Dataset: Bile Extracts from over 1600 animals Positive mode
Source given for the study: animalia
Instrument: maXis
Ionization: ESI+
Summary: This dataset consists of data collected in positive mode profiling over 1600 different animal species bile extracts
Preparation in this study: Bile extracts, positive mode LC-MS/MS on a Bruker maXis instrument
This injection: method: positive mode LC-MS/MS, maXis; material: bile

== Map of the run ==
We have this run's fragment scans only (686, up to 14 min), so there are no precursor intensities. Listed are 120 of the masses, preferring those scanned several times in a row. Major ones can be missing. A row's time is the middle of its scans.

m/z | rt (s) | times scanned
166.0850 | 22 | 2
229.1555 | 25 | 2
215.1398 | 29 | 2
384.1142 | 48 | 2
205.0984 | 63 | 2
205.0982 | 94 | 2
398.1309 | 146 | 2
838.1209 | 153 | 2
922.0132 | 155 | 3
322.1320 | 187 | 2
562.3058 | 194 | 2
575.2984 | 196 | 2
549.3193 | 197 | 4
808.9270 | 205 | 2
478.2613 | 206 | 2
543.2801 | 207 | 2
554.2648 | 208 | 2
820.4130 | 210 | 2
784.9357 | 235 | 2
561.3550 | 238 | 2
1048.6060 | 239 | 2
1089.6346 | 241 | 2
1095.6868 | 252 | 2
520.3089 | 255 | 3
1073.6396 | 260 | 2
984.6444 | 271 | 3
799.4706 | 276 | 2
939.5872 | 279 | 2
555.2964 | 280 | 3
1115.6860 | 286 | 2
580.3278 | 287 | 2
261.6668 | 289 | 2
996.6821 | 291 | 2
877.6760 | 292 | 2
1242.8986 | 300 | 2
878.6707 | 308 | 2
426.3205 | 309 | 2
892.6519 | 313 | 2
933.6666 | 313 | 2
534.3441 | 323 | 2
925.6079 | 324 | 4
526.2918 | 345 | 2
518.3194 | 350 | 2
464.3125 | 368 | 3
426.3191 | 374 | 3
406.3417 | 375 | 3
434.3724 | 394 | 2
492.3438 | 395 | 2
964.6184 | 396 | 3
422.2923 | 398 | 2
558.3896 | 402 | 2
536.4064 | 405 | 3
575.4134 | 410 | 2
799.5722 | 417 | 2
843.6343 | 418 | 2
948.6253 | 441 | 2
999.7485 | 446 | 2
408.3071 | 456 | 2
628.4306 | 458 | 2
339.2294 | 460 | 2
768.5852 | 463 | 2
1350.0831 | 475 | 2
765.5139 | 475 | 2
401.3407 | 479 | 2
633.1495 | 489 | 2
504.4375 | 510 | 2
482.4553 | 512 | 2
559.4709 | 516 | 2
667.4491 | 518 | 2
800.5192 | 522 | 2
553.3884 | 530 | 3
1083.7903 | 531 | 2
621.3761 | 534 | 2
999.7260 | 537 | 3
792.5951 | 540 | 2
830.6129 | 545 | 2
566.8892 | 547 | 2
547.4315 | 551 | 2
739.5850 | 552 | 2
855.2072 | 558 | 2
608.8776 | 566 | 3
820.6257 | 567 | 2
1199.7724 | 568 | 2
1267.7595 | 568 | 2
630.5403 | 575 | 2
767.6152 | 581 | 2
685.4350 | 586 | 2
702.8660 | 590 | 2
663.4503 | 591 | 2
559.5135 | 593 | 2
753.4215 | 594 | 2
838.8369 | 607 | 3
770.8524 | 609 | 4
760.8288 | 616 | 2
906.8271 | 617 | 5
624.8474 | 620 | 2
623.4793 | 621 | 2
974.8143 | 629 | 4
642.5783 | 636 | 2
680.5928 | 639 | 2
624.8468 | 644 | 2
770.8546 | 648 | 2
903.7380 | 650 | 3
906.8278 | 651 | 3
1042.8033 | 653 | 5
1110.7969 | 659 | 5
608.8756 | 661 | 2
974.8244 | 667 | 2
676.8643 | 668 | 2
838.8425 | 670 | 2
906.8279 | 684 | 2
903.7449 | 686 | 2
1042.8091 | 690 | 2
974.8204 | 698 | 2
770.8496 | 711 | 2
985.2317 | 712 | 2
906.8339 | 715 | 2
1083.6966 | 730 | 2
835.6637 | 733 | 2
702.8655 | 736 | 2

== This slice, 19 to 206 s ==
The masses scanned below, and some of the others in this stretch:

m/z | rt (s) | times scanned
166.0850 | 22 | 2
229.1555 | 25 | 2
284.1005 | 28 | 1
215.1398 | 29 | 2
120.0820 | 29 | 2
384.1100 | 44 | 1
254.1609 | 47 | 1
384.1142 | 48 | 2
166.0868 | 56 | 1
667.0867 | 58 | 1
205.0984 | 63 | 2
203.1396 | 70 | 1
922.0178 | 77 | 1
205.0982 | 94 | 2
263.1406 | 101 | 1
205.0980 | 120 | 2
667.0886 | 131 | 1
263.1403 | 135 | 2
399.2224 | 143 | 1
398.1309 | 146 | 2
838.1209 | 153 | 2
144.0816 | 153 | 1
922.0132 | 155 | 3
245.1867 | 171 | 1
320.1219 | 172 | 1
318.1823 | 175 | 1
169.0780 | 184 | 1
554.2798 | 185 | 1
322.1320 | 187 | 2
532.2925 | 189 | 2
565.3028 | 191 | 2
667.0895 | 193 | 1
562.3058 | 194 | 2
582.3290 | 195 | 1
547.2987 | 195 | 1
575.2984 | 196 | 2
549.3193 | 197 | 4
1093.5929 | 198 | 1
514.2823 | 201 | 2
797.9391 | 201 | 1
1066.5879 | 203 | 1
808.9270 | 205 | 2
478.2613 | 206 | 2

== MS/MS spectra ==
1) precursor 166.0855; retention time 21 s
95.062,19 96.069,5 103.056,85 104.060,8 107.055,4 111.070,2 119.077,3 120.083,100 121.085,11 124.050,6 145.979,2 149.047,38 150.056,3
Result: Best ion formula, uncertain: C9H12NO2+. A better scan would help confirm this.

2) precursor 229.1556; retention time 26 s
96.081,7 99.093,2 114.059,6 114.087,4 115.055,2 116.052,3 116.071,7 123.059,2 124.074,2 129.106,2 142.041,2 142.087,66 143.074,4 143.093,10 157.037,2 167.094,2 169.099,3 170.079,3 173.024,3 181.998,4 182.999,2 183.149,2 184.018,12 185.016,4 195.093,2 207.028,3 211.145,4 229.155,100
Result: [M]+ of C11H21N2O3; best candidate, uncertain: Tmap, CC(C(=O)N1CCCC1C(=O)[O-])[N+](C)(C)C. A better scan would help confirm this. Confidence 0.61.
Chance of each structure for C11H20N2O3 [M]+: Tmap, CC(C(=O)N1CCCC1C(=O)[O-])[N+](C)(C)C 0.61; something else 0.39
Peak formulas, by exact mass: 96.081 C6H10N+; 116.071 C5H10NO2+; 142.087 C7H12NO2+; 211.145 C11H19N2O2+; 229.155 C11H21N2O3+ precursor

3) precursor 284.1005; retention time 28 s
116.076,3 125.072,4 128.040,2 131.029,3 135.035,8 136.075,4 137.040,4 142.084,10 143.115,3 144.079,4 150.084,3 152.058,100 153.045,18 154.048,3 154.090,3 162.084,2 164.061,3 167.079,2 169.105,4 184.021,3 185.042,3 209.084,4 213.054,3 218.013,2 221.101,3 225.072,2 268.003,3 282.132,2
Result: Likely formula C10H13N5O5 ([M+H]+, ion C10H14N5O5+). Confidence 0.93.
Chance of each structure for C10H13N5O5 [M+H]+: Guanosine, Nc1nc2c(ncn2C2OC(CO)C(O)C2O)c(=O)[nH]1 0.40; something else 0.60
Peak formulas, by exact mass: 125.072 C6H9N2O+; 152.058 C5H6N5O+

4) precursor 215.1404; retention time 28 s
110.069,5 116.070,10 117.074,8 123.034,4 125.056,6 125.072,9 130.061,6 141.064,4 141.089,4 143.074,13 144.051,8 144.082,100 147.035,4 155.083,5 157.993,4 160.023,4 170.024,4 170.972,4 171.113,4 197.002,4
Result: Likely formula C10H18N2O3 ([M+H]+, ion C10H19N2O3+). A better scan would help confirm this. Confidence 0.84.
Chance of each structure for C10H18N2O3 [M+H]+: Valylproline, CC(C)C(N)C(=O)N1CCCC1C(=O)O 0.20; something else 0.80
Peak formulas, by exact mass: 116.070 C5H10NO2+; 125.072 C6H9N2O+; 144.082 C10H10N+; 155.083 C7H11N2O2+

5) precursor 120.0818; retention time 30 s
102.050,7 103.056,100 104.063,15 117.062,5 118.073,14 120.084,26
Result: Best ion formula, uncertain: C8H10N+. A better scan would help confirm this. Confidence 0.79.
Peak formulas, by exact mass: 103.056 C8H7+

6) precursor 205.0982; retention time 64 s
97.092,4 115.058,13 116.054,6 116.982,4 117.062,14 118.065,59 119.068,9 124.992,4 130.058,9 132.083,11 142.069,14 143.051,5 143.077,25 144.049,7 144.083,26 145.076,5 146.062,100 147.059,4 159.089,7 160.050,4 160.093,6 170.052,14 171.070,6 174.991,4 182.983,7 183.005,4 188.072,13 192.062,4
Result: Likely Tryptophan, NC(Cc1c[nH]c2ccccc12)C(=O)O (C11H12N2O2, [M+H]+). A better scan would help confirm this. Confidence 0.78.
Chance of each structure for C11H12N2O2 [M+H]+: Tryptophan, NC(Cc1c[nH]c2ccccc12)C(=O)O 0.78; something else 0.22
Peak formulas, by exact mass: 118.065 C8H8N+ from *c1c[nH]c2ccccc12; 132.083 C9H10N+ from *Cc1c[nH]c2ccccc12; 144.083 C10H10N+; 145.076 C9H9N2+; 146.062 C9H8NO+; 188.072 C11H10NO2+

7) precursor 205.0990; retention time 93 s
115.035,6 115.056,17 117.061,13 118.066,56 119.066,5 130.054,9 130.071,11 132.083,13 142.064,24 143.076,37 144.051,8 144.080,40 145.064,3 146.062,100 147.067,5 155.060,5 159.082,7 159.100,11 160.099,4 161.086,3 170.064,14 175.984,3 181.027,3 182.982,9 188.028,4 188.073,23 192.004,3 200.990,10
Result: Mass differences fit NH3 to 188.073, H2O + NH3 to 170.064. By mass alone: 118.066 C8H8N+. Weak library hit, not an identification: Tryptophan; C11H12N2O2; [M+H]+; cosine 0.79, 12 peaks.

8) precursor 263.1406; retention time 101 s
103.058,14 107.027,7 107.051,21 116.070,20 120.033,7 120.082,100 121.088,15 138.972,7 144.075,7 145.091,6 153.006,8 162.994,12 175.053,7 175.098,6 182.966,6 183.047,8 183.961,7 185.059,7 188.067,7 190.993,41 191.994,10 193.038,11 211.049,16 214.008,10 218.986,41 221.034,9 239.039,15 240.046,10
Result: Best ion formula, uncertain: C11H23N2O3S+. This spectrum alone may not be enough to confirm it.

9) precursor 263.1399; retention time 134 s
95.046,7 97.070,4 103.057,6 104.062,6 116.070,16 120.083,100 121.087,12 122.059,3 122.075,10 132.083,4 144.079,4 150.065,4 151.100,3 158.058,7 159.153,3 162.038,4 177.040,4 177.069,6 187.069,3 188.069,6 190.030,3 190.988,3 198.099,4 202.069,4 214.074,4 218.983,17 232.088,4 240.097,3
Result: Best ion formula, uncertain: C14H19N2O3+. Some main peaks are unassigned, so the spectrum may be mixed.

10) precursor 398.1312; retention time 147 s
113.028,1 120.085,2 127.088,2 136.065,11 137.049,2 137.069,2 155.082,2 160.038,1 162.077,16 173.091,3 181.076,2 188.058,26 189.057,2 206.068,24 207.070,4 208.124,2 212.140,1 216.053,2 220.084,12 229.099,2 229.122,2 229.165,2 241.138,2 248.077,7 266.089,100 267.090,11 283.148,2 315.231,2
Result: Likely formula C15H19N5O8 ([M+H]+, ion C15H20N5O8+). Confidence 0.97.
Chance of each structure for C15H19N5O8 [M+H]+: COC(=O)C(CC(=O)O)Nc1ncnc2c1ncn2C1OC(CO)C(O)C1O (in silico) 0.16; COC(=O)CC(Nc1ncnc2c1ncn2C1OC(CO)C(O)C1O)C(=O)O (in silico) 0.06; something else 0.78
Peak formulas, by exact mass: 188.058 C8H6N5O+; 266.089 C10H12N5O4+

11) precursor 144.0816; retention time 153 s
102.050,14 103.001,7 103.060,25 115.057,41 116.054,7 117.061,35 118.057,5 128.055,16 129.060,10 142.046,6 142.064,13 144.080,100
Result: Best ion formula, uncertain: C10H10N+. May be an in-source fragment.

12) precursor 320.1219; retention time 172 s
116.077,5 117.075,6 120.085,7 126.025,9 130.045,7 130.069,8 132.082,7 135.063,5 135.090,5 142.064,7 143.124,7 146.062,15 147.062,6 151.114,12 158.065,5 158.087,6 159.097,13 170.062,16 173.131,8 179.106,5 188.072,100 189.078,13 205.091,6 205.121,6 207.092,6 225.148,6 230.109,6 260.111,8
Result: Best ion formula, uncertain: C15H18N3O5+. Confidence 0.63. Likely class: Carboxylic acids and derivatives.
Chance of each structure for C15H17N3O5 [M+H]+: O=C(CCC(=O)NC(Cc1c[nH]c2ccccc12)C(=O)O)NO 0.15; aspartyltryptophan, NC(CC(=O)O)C(=O)NC(Cc1c[nH]c2ccccc12)C(=O)O 0.07; NC(CC(=O)NC(Cc1c[nH]c2ccccc12)C(=O)O)C(=O)O 0.04; something else 0.74
Peak formulas, by exact mass: 132.082 C9H10N+; 142.064 C10H8N+; 146.062 C9H8NO+; 151.114 C10H15O+; 170.062 C11H8NO+; 188.072 C11H10NO2+; 207.092 C14H11N2+

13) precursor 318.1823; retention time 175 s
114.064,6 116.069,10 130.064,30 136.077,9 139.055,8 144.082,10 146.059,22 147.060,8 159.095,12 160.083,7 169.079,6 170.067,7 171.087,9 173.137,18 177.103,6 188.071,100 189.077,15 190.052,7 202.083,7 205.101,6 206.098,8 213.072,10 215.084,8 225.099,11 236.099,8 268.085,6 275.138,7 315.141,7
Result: Best ion formula, uncertain: C17H24N3O3+. Confidence 0.59. Likely class: Carboxylic acids and derivatives.
Chance of each structure for C17H23N3O3 [M+H]+: 2-(6-aminohexanoylamino)-3-(1H-indol-3-yl)propanoic acid, NCCCCCC(=O)NC(Cc1c[nH]c2ccccc12)C(=O)O (in silico) 0.12; something else 0.88
Peak formulas, by exact mass: 136.077 C8H10NO+; 139.055 C11H7+; 144.082 C10H10N+; 177.103 C10H13N2O+; 188.071 C11H10NO2+; 190.052 C10H8NO3+; 205.101 C16H13+; 206.098 C15H12N+; 215.084 C12H11N2O2+; 275.138 C15H19N2O3+

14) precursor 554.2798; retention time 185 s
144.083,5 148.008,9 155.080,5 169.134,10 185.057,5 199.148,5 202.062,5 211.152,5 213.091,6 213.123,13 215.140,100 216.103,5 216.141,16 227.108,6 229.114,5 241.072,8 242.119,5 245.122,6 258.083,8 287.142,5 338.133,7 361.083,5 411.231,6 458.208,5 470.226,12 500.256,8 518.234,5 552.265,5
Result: Best ion formula, uncertain: C26H45NNaO8S+. A better scan would help confirm this. Confidence 0.69.
Peak formulas, by exact mass: 144.083 C7H14NS+; 148.008 C4H6NO3S+; 185.057 C10H10NaO2+; 215.140 C13H20NaO+; 241.072 C11H13O6+; 245.122 C12H21O3S+; 470.226 C23H36NO7S+

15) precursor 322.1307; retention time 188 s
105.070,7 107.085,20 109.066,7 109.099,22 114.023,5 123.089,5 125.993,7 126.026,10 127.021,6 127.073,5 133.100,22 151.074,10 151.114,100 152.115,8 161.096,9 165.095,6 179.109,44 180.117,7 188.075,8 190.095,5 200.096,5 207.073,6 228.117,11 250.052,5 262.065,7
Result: Ion formula C13H24NO6S+; adduct and structure open. A better scan would help confirm this. Confidence 0.92.
Peak formulas, by exact mass: 105.070 C8H9+; 107.085 C8H11+; 109.066 C7H9O+; 127.021 C6H7OS+; 133.100 C10H13+; 151.114 C10H15O+; 161.096 C11H13O+; 165.095 C7H17O2S+; 179.109 C11H15O2+; 188.075 C8H14NO2S+

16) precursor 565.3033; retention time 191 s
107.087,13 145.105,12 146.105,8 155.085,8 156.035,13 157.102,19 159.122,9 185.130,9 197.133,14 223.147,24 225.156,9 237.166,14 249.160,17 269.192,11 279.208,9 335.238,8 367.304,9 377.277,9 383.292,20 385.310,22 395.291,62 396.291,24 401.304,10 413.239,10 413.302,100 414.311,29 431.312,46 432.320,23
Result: Best ion formula, uncertain: C27H49O10S+. This ion alone may not settle the call. Some main peaks are unassigned, so the spectrum may be mixed.

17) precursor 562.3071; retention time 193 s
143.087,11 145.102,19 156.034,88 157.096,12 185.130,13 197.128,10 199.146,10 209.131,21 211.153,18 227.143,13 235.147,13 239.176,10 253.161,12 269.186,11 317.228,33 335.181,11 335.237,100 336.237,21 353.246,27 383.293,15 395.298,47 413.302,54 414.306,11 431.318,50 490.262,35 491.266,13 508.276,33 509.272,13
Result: Best ion formula, uncertain: C27H48NO9S+. Confidence 0.57.
Chance of each structure for C27H47NO9S [M+H]+: CC(CCC(=O)NC(CO)CS(=O)(=O)O)C1C(O)C(O)C2C3CC(O)C4CC(O)CCC4(C)C3CCC12C 0.09; CC(CCC(=O)NC(CO)CS(=O)(=O)O)C1CCC2C3C(O)C(O)C4CC(O)CCC4(C)C3CC(O)C12C (in silico) 0.06; CC(CCC(=O)NC(CO)CS(=O)(=O)O)C1C(O)CC2C3C(O)CC4CC(O)CCC4(C)C3CC(O)C21C (in silico) 0.03; something else 0.82
Peak formulas, by exact mass: 143.087 C11H11+; 145.102 C11H13+; 156.034 C3H10NO4S+; 211.153 C13H23S+; 227.143 C16H19O+; 317.228 C24H29+; 335.237 C24H31O+; 353.246 C24H33O2+; 383.293 C26H39O2+; 395.298 C24H43O2S+; 431.318 C24H47O4S+; 490.262 C27H40NO5S+; 508.276 C27H42NO6S+

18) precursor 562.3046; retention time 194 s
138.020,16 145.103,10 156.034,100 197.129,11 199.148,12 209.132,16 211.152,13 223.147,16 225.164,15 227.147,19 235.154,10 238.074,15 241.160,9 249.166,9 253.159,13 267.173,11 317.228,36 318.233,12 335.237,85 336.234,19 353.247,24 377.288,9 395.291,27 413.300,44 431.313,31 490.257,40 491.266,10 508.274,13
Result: Best ion formula, uncertain: C27H48NO9S+. Confidence 0.57.
Chance of each structure for C27H47NO9S [M+H]+: CC(CCC(=O)NC(CO)CS(=O)(=O)O)C1C(O)C(O)C2C3CC(O)C4CC(O)CCC4(C)C3CCC12C 0.09; CC(CCC(=O)NC(CO)CS(=O)(=O)O)C1CCC2C3C(O)C(O)C4CC(O)CCC4(C)C3CC(O)C12C (in silico) 0.06; CC(CCC(=O)NC(CO)CS(=O)(=O)O)C1C(O)CC2C3C(O)CC4CC(O)CCC4(C)C3CC(O)C21C (in silico) 0.03; something else 0.82
Peak formulas, by exact mass: 138.020 C6H4NO3+; 145.103 C11H13+; 156.034 C3H10NO4S+; 199.148 C15H19+; 209.132 C16H17+; 211.152 C13H23S+; 223.147 C17H19+; 225.164 C17H21+; 227.147 C13H23OS+; 241.160 C17H21O+; 249.166 C19H21+; 253.159 C18H21O+; 335.237 C24H31O+; 353.247 C24H33O2+; 377.288 C24H41OS+; 491.266 C24H43O8S+; 508.274 C27H42NO6S+

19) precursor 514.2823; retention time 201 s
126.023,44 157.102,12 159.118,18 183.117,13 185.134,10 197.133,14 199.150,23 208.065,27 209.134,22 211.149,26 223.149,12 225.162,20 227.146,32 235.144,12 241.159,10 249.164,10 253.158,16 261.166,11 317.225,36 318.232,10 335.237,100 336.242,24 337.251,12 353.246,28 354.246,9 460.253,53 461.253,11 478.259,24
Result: Level 2: C26H43NO7S | [M+H]+ | CC(CCC(=O)NCCS(=O)(=O)O)C1CCC2C3C(O)CC4CC(=O)CCC4(C)C3CC(O)C12C.
Peak formulas, by exact mass: 126.023 C2H8NO3S+; 157.102 C12H13+; 159.118 C12H15+; 183.117 C14H15+; 185.134 C14H17+; 197.133 C15H17+; 199.150 C15H19+; 208.065 C7H14NO4S+ from *C(C)CCC(=O)NCCS(=O)(=O)O; 209.134 C16H17+; 211.149 C16H19+; 223.149 C17H19+; 241.159 C17H21O+; 249.164 C19H21+; 253.158 C18H21O+; 317.225 C24H29+; 335.237 C24H31O+; 353.246 C24H33O2+; 460.253 C26H38NO4S+

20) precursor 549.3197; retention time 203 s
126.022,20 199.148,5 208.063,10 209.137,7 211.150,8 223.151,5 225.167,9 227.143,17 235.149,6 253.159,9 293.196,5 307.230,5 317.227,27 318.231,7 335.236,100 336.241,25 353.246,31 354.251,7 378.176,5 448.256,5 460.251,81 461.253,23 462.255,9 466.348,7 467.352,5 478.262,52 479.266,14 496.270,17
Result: Best ion formula, uncertain: C26H49N2O8S+. This ion alone may not settle the call. Confidence 0.72.
Peak formulas, by exact mass: 126.022 C2H8NO3S+; 199.148 C15H19+; 208.063 C7H14NO4S+; 209.137 C13H21S+; 211.150 C16H19+; 225.167 C14H25S+; 227.143 C16H19O+; 317.227 C16H33N2O2S+; 448.256 C25H38NO4S+; 460.251 C26H38NO4S+; 467.352 C26H47N2O5+; 478.262 C26H40NO5S+; 496.270 C26H42NO6S+

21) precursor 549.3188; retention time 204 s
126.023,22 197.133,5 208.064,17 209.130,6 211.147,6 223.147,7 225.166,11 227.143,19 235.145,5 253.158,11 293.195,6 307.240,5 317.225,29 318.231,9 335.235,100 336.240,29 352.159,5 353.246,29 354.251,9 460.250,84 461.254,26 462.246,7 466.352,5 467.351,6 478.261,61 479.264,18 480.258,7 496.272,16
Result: Best ion formula, uncertain: C26H49N2O8S+. This ion alone may not settle the call. Confidence 0.80.
Peak formulas, by exact mass: 126.023 C2H8NO3S+; 197.133 C15H17+; 208.064 C7H14NO4S+; 209.130 C11H17N2O2+; 211.147 C16H19+; 225.166 C17H21+; 227.143 C16H19O+; 235.145 C13H19N2O2+; 317.225 C16H33N2O2S+; 467.351 C26H47N2O5+; 496.272 C26H42NO6S+

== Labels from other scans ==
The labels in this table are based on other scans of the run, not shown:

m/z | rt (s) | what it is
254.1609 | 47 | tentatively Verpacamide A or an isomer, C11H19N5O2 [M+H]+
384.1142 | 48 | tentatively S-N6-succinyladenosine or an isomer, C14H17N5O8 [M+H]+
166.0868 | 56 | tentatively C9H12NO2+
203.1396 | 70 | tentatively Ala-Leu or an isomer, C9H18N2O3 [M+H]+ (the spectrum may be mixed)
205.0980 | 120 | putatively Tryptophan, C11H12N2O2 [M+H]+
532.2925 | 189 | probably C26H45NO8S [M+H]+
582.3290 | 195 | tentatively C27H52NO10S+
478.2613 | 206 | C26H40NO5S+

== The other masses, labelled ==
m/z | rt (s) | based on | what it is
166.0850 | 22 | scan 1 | tentatively C9H12NO2+
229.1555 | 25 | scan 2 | tentatively Tmap, C11H21N2O3 [M]+
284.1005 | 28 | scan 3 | probably C10H13N5O5 [M+H]+
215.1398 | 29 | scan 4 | probably C10H18N2O3 [M+H]+
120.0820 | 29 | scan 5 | tentatively C8H10N+
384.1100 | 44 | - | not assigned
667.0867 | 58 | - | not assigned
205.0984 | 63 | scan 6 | likely Tryptophan, C11H12N2O2 [M+H]+
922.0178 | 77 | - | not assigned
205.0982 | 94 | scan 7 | not assigned
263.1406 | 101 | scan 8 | tentatively C11H23N2O3S+
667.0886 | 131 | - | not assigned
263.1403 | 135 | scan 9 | tentatively C14H19N2O3+ (the spectrum may be mixed)
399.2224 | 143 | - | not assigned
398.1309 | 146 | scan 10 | probably C15H19N5O8 [M+H]+
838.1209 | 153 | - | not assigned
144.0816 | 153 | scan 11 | tentatively C10H10N+
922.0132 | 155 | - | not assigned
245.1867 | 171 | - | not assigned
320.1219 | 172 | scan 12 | tentatively C15H18N3O5+
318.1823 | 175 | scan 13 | tentatively C17H24N3O3+
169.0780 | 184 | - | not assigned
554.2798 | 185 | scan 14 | tentatively C26H45NNaO8S+
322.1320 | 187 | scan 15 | probably C13H24NO6S+
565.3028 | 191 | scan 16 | tentatively C27H49O10S+ (the spectrum may be mixed)
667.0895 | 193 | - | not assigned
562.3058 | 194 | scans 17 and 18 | tentatively C27H48NO9S+
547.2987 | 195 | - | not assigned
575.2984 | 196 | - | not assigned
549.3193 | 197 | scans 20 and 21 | tentatively C26H49N2O8S+
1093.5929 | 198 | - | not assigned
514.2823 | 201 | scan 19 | putatively CC(CCC(=O)NCCS(=O)(=O)O)C1CCC2C3C(O)CC4CC(=O)CCC4(C)C3CC(O)C12C, C26H43NO7S [M+H]+
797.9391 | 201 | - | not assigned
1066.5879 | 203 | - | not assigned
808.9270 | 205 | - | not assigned